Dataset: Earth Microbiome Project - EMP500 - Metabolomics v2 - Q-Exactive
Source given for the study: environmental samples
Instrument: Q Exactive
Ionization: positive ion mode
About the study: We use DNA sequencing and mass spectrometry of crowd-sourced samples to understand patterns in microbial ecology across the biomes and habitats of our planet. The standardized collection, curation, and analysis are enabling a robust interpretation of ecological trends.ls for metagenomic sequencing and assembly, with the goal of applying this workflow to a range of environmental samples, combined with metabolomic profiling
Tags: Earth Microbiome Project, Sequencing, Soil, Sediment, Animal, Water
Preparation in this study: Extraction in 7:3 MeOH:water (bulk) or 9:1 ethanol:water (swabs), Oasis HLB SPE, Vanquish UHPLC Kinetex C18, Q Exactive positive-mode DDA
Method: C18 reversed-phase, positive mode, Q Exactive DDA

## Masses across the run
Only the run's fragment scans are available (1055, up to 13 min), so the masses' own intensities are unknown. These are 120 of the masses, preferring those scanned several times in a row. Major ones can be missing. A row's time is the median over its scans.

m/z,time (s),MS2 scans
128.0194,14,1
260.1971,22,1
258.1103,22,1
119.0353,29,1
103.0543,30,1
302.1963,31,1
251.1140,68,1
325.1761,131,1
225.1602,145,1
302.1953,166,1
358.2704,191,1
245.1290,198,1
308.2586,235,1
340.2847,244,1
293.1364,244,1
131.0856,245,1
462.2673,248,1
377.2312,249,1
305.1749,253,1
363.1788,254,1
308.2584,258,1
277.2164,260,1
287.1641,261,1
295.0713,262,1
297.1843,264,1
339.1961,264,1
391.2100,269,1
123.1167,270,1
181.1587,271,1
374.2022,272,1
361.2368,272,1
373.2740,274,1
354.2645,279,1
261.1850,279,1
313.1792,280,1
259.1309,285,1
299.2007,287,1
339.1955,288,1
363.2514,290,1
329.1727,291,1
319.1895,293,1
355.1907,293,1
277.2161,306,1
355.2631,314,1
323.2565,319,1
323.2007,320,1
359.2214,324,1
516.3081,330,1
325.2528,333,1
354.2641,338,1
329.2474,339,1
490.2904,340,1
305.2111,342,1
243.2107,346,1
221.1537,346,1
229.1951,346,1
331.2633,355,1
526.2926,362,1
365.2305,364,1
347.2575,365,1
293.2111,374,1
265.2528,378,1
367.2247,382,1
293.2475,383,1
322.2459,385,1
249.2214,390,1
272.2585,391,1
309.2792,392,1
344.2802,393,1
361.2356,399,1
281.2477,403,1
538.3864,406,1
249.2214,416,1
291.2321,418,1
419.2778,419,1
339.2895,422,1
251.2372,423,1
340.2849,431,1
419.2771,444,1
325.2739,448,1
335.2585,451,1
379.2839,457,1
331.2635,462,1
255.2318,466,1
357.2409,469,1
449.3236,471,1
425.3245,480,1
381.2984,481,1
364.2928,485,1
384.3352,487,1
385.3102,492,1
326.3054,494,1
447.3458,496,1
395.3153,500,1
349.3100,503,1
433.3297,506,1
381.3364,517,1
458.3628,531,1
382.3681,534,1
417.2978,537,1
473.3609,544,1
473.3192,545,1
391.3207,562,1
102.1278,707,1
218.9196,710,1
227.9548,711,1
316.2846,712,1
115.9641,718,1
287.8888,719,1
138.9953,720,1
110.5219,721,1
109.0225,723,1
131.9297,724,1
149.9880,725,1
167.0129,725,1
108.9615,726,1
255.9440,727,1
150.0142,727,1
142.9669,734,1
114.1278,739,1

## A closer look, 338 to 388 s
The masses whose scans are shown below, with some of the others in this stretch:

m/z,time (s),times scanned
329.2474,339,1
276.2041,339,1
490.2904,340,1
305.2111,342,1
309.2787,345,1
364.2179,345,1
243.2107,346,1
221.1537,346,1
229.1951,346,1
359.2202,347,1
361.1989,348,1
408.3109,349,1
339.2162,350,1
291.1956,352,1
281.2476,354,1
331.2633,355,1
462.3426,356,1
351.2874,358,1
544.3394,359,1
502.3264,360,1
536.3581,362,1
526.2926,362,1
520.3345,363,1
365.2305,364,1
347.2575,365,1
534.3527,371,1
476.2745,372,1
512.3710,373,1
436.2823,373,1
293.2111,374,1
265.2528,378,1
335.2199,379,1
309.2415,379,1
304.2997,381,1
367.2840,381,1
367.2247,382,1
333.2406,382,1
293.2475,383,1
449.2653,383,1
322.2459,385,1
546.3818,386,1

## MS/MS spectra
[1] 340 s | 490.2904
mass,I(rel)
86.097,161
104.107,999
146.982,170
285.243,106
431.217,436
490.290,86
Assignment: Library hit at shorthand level: LPC 14:0 | C22H46NO7P | [M+Na]+.
Fragment ions: 86.097 C5H12N+; 104.107 C5H14NO+; 146.982 C2H5NaO4P+; 285.243 C17H33O3+; 431.217 C19H37NaO7P+; 490.290 C22H46NNaO7P+ precursor

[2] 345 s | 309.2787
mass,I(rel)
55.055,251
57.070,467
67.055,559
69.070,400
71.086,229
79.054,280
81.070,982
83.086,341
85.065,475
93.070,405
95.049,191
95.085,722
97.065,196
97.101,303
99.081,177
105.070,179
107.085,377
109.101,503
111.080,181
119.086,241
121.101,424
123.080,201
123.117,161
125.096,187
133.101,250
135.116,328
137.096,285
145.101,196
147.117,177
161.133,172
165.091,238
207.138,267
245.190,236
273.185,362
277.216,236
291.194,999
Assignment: Composition C20H37O2+; not identified further. Estimated probability 1.00.
Fragment ions: 55.055 C4H7+; 57.070 C4H9+; 67.055 C5H7+; 69.070 C5H9+; 71.086 C5H11+; 79.054 C6H7+; 81.070 C6H9+; 83.086 C6H11+; 85.065 C5H9O+; 93.070 C7H9+; 95.049 C6H7O+; 95.085 C7H11+; 97.065 C6H9O+; 97.101 C7H13+; 99.081 C6H11O+; 105.070 C8H9+; 107.085 C8H11+; 109.101 C8H13+; 111.080 C7H11O+; 119.086 C9H11+; 123.080 C8H11O+; 123.117 C9H15+; 125.096 C8H13O+; 137.096 C9H13O+; 161.133 C12H17+

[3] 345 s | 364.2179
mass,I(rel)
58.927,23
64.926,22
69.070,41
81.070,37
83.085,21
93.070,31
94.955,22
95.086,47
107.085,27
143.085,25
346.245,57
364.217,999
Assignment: Best ion formula, uncertain: C19H32NaO5+. The selected precursor is its M+1 isotope peak. Estimated probability 0.61.

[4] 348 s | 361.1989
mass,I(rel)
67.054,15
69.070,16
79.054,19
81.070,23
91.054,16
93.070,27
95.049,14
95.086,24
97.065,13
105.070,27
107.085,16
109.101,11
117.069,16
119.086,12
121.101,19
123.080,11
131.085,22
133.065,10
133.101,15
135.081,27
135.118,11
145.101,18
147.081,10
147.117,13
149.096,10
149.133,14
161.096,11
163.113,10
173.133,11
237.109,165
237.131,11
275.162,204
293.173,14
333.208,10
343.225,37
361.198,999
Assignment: Best ion formula, uncertain: C19H30NaO5+. Another ion of the same compound would help confirm this. Estimated probability 0.72.
Fragment ions: 67.054 C5H7+; 69.070 C5H9+; 79.054 C6H7+; 81.070 C6H9+; 91.054 C7H7+; 93.070 C7H9+; 95.049 C6H7O+; 95.086 C7H11+; 97.065 C6H9O+; 105.070 C8H9+; 107.085 C8H11+; 109.101 C8H13+; 117.069 C9H9+; 119.086 C9H11+; 123.080 C8H11O+; 133.065 C9H9O+; 135.081 C9H11O+; 147.081 C10H11O+; 149.096 C10H13O+; 149.133 C11H17+; 161.096 C11H13O+; 163.113 C11H15O+; 173.133 C13H17+; 237.109 C11H18NaO4+; 275.162 C15H24NaO3+; 293.173 C15H26NaO4+; 361.198 C19H30NaO5+ precursor

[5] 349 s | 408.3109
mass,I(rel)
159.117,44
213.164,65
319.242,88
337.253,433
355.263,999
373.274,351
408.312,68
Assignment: Composition C24H42NO4+; not identified further. Estimated probability 1.00.
Fragment ions: 159.117 C12H15+; 213.164 C16H21+; 319.242 C24H31+; 337.253 C24H33O+; 355.263 C24H35O2+; 373.274 C24H37O3+; 408.312 C24H42NO4+ precursor

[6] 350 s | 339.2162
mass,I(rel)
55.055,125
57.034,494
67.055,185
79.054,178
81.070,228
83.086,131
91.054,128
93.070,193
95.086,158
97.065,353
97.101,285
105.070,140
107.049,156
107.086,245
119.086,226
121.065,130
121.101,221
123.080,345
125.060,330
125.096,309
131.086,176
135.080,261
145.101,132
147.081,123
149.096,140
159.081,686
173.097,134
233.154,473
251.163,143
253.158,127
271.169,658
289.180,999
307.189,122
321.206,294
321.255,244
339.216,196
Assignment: Composition C19H31O5+; not identified further. Estimated probability 1.00.
Fragment ions: 55.055 C4H7+; 57.034 C3H5O+; 67.055 C5H7+; 79.054 C6H7+; 81.070 C6H9+; 83.086 C6H11+; 91.054 C7H7+; 93.070 C7H9+; 95.086 C7H11+; 97.065 C6H9O+; 97.101 C7H13+; 105.070 C8H9+; 107.049 C7H7O+; 107.086 C8H11+; 119.086 C9H11+; 121.065 C8H9O+; 123.080 C8H11O+; 125.060 C7H9O2+; 125.096 C8H13O+; 135.080 C9H11O+; 147.081 C10H11O+; 149.096 C10H13O+; 159.081 C11H11O+; 173.097 C12H13O+; 233.154 C15H21O2+; 251.163 C15H23O3+; 253.158 C18H21O+; 271.169 C18H23O2+; 289.180 C18H25O3+; 321.206 C19H29O4+; 339.216 C19H31O5+ precursor

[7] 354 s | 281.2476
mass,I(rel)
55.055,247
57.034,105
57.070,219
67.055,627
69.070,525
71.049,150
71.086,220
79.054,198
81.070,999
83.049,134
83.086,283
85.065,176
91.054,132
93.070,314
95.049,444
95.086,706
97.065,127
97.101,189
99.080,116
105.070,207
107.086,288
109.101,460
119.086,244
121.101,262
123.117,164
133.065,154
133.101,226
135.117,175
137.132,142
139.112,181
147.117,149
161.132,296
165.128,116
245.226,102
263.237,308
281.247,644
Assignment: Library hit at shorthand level: FA 18:2 | C18H32O2 | [M+H]+. Alternative with the same formula: Chaulmoogric Acid.
Fragment ions: 55.055 C4H7+; 57.070 C4H9+; 67.055 C5H7+; 69.070 C5H9+; 71.049 C4H7O+; 71.086 C5H11+; 79.054 C6H7+; 81.070 C6H9+; 83.049 C5H7O+; 83.086 C6H11+; 85.065 C5H9O+; 91.054 C7H7+; 93.070 C7H9+; 95.049 C6H7O+; 95.086 C7H11+; 97.065 C6H9O+; 97.101 C7H13+; 99.080 C6H11O+; 105.070 C8H9+; 107.086 C8H11+; 109.101 C8H13+; 119.086 C9H11+; 123.117 C9H15+; 137.132 C10H17+; 281.247 C18H33O2+ precursor

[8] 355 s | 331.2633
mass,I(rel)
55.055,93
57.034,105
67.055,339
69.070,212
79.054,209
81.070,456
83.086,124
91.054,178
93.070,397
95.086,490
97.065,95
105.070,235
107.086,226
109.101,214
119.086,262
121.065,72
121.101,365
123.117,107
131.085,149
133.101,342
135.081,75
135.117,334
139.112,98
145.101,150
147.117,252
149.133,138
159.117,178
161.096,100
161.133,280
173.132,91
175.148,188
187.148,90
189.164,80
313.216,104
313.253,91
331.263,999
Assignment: A weak lead: FA 22:4;O, C22H36O3, [M+H-H2O]+. Estimated probability 0.82.
Fragment ions: 55.055 C4H7+; 57.034 C3H5O+; 67.055 C5H7+; 69.070 C5H9+; 79.054 C6H7+; 81.070 C6H9+; 83.086 C6H11+; 91.054 C7H7+; 93.070 C7H9+; 95.086 C7H11+; 97.065 C6H9O+; 105.070 C8H9+; 107.086 C8H11+; 109.101 C8H13+; 119.086 C9H11+; 121.065 C8H9O+; 123.117 C9H15+; 135.081 C9H11O+; 139.112 C9H15O+; 149.133 C11H17+; 159.117 C12H15+; 161.096 C11H13O+; 161.133 C12H17+; 173.132 C13H17+; 175.148 C13H19+; 187.148 C14H19+; 189.164 C14H21+; 313.253 C22H33O+; 331.263 C22H35O2+ precursor

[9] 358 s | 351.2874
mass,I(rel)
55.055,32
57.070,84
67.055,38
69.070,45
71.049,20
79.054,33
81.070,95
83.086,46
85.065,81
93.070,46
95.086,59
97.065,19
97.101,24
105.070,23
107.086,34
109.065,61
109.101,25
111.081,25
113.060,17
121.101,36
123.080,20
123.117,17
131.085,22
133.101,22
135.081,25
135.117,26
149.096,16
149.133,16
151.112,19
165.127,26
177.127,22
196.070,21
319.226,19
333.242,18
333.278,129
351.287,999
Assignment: Low-mass fragments fit 151.112 C10H15O+, 149.133 C11H17+, 149.096 C10H13O+, 135.081 C9H11O+, 123.117 C9H15+, 123.080 C8H11O+, 113.060 C6H9O2+, 111.081 C7H11O+, 109.101 C8H13+, 109.065 C7H9O+, 107.086 C8H11+, 105.070 C8H9+, 97.101 C7H13+, 97.065 C6H9O+, 95.086 C7H11+, 93.070 C7H9+, 85.065 C5H9O+, 83.086 C6H11+, 81.070 C6H9+, 79.054 C6H7+, 71.049 C4H7O+, 69.070 C5H9+, 67.055 C5H7+, 57.070 C4H9+.

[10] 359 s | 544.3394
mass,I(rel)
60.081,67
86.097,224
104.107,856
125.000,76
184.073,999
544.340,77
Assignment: [M+H]+ of LPC 20:4, C28H50NO7P (rule-based lipid annotation).
Fragment ions: 60.081 C3H10N+; 86.097 C5H12N+; 104.107 C5H14NO+; 125.000 C2H6O4P+; 184.073 C5H15NO4P+; 544.340 C28H51NO7P+ precursor

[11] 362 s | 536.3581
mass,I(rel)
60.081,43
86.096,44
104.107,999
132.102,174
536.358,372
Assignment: Formula only (level 4): C30H49NO7, [M+H]+.
Fragment ions: 60.081 C3H10N+; 86.096 C5H12N+; 104.107 C5H14NO+; 132.102 C6H14NO2+; 536.358 C30H50NO7+ precursor

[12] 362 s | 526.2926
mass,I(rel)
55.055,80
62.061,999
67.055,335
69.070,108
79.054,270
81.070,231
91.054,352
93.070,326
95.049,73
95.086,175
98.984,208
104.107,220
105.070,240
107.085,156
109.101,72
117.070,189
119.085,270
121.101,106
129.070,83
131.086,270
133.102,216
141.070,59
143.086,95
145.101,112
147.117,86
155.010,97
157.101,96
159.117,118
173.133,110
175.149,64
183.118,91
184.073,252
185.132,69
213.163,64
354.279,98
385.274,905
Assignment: Composition C27H45NO7P+; not identified further. Estimated probability 1.00. Likely class: Glycerophospholipids.
Fragment ions: 55.055 C4H7+; 62.061 C2H8NO+; 67.055 C5H7+; 69.070 C5H9+; 79.054 C6H7+; 81.070 C6H9+; 91.054 C7H7+; 93.070 C7H9+; 95.049 C6H7O+; 95.086 C7H11+; 98.984 H4O4P+; 104.107 C5H14NO+; 105.070 C8H9+; 107.085 C8H11+; 109.101 C8H13+; 117.070 C9H9+; 119.085 C9H11+; 129.070 C10H9+; 141.070 C11H9+; 143.086 C11H11+; 155.010 C3H8O5P+; 157.101 C12H13+; 159.117 C12H15+; 173.133 C13H17+; 175.149 C13H19+; 183.118 C14H15+; 184.073 C5H15NO4P+; 185.132 C14H17+; 213.163 C16H21+; 354.279 C24H36NO+; 385.274 C25H37O3+

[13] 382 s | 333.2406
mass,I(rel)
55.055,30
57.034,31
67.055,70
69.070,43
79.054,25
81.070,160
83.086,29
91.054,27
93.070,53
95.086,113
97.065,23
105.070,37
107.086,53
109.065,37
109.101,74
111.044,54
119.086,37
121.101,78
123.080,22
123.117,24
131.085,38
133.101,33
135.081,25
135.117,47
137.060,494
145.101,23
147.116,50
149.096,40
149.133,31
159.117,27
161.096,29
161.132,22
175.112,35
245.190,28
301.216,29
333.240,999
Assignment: Best ion formula, uncertain: C19H34NaO3+. Another ion of the same compound would help confirm this. Estimated probability 0.64.
Fragment ions: 55.055 C4H7+; 57.034 C3H5O+; 67.055 C5H7+; 69.070 C5H9+; 79.054 C6H7+; 81.070 C6H9+; 83.086 C6H11+; 91.054 C7H7+; 93.070 C7H9+; 95.086 C7H11+; 97.065 C6H9O+; 105.070 C8H9+; 107.086 C8H11+; 109.065 C7H9O+; 109.101 C8H13+; 111.044 C6H7O2+; 119.086 C9H11+; 123.080 C8H11O+; 123.117 C9H15+; 135.081 C9H11O+; 137.060 C8H9O2+; 149.096 C10H13O+; 149.133 C11H17+; 159.117 C12H15+; 161.096 C11H13O+; 161.132 C12H17+; 175.112 C12H15O+; 245.190 C17H25O+; 333.240 C19H34NaO3+ precursor

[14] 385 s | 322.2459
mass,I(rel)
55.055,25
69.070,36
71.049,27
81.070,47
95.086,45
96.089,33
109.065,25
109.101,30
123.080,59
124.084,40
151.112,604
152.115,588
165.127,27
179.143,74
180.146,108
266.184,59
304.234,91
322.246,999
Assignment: Composition C20H33O3+; not identified further. The selected precursor is its M+1 isotope peak.

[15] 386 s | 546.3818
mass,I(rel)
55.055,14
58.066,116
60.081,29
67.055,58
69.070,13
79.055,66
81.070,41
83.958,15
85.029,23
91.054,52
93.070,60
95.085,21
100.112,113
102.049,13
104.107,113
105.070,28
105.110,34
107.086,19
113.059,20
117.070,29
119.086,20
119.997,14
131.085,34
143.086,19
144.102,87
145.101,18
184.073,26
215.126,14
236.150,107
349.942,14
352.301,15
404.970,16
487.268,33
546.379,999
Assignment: Candidate ion formulas, none certain: C29H56NO6S+, score 0.20. Low-mass fragments fit 144.102 C7H14NO2+, 143.086 C11H11+, 119.086 C9H11+, 117.070 C9H9+, 113.059 C6H9O2+, 107.086 C8H11+, 105.070 C8H9+, 104.107 C5H14NO+, 100.112 C6H14N+, 93.070 C7H9+, 91.054 C7H7+, 85.029 C4H5O2+, 81.070 C6H9+, 79.055 C6H7+, 69.070 C5H9+, 67.055 C5H7+, 60.081 C3H10N+, 58.066 C3H8N+, 55.055 C4H7+.

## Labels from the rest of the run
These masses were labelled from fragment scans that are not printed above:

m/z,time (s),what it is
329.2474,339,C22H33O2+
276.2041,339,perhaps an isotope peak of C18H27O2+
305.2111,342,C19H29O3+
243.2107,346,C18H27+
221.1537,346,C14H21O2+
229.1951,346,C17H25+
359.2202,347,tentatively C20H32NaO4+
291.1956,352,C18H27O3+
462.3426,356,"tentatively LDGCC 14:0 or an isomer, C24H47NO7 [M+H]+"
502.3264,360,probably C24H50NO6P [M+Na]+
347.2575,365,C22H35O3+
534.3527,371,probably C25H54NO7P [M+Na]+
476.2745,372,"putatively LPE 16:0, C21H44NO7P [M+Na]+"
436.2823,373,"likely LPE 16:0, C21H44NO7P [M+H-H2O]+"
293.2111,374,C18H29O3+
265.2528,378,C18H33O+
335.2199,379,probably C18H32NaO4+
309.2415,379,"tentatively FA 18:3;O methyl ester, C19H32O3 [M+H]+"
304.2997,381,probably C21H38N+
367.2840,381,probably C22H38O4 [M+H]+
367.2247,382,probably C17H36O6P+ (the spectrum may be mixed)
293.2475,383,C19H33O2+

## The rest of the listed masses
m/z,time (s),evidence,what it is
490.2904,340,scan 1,"putatively LPC 14:0, C22H46NO7P [M+Na]+"
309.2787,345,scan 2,C20H37O2+
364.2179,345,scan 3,perhaps an isotope peak of C19H32NaO5+
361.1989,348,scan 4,tentatively C19H30NaO5+
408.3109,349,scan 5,C24H42NO4+
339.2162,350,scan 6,C19H31O5+
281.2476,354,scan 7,"putatively FA 18:2 or an isomer, C18H32O2 [M+H]+"
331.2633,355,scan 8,"tentatively FA 22:4;O, C22H36O3 [M+H-H2O]+"
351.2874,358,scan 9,unassigned
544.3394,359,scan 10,"LPC 20:4, C28H50NO7P [M+H]+"
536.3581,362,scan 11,probably C30H49NO7 [M+H]+
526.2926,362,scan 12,C27H45NO7P+
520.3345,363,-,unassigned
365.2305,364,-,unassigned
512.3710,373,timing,probably [M+H]+ of the molecule that gives 534.3527 (C25H54NO7P)
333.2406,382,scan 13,tentatively C19H34NaO3+
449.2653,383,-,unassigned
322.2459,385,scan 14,perhaps an isotope peak of C20H33O3+
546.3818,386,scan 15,unassigned

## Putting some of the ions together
- At 371 s, 2 masses probably come from one molecule, C25H54NO7P: 534.3527 [M+Na]+ and 512.3710 [M+H]+.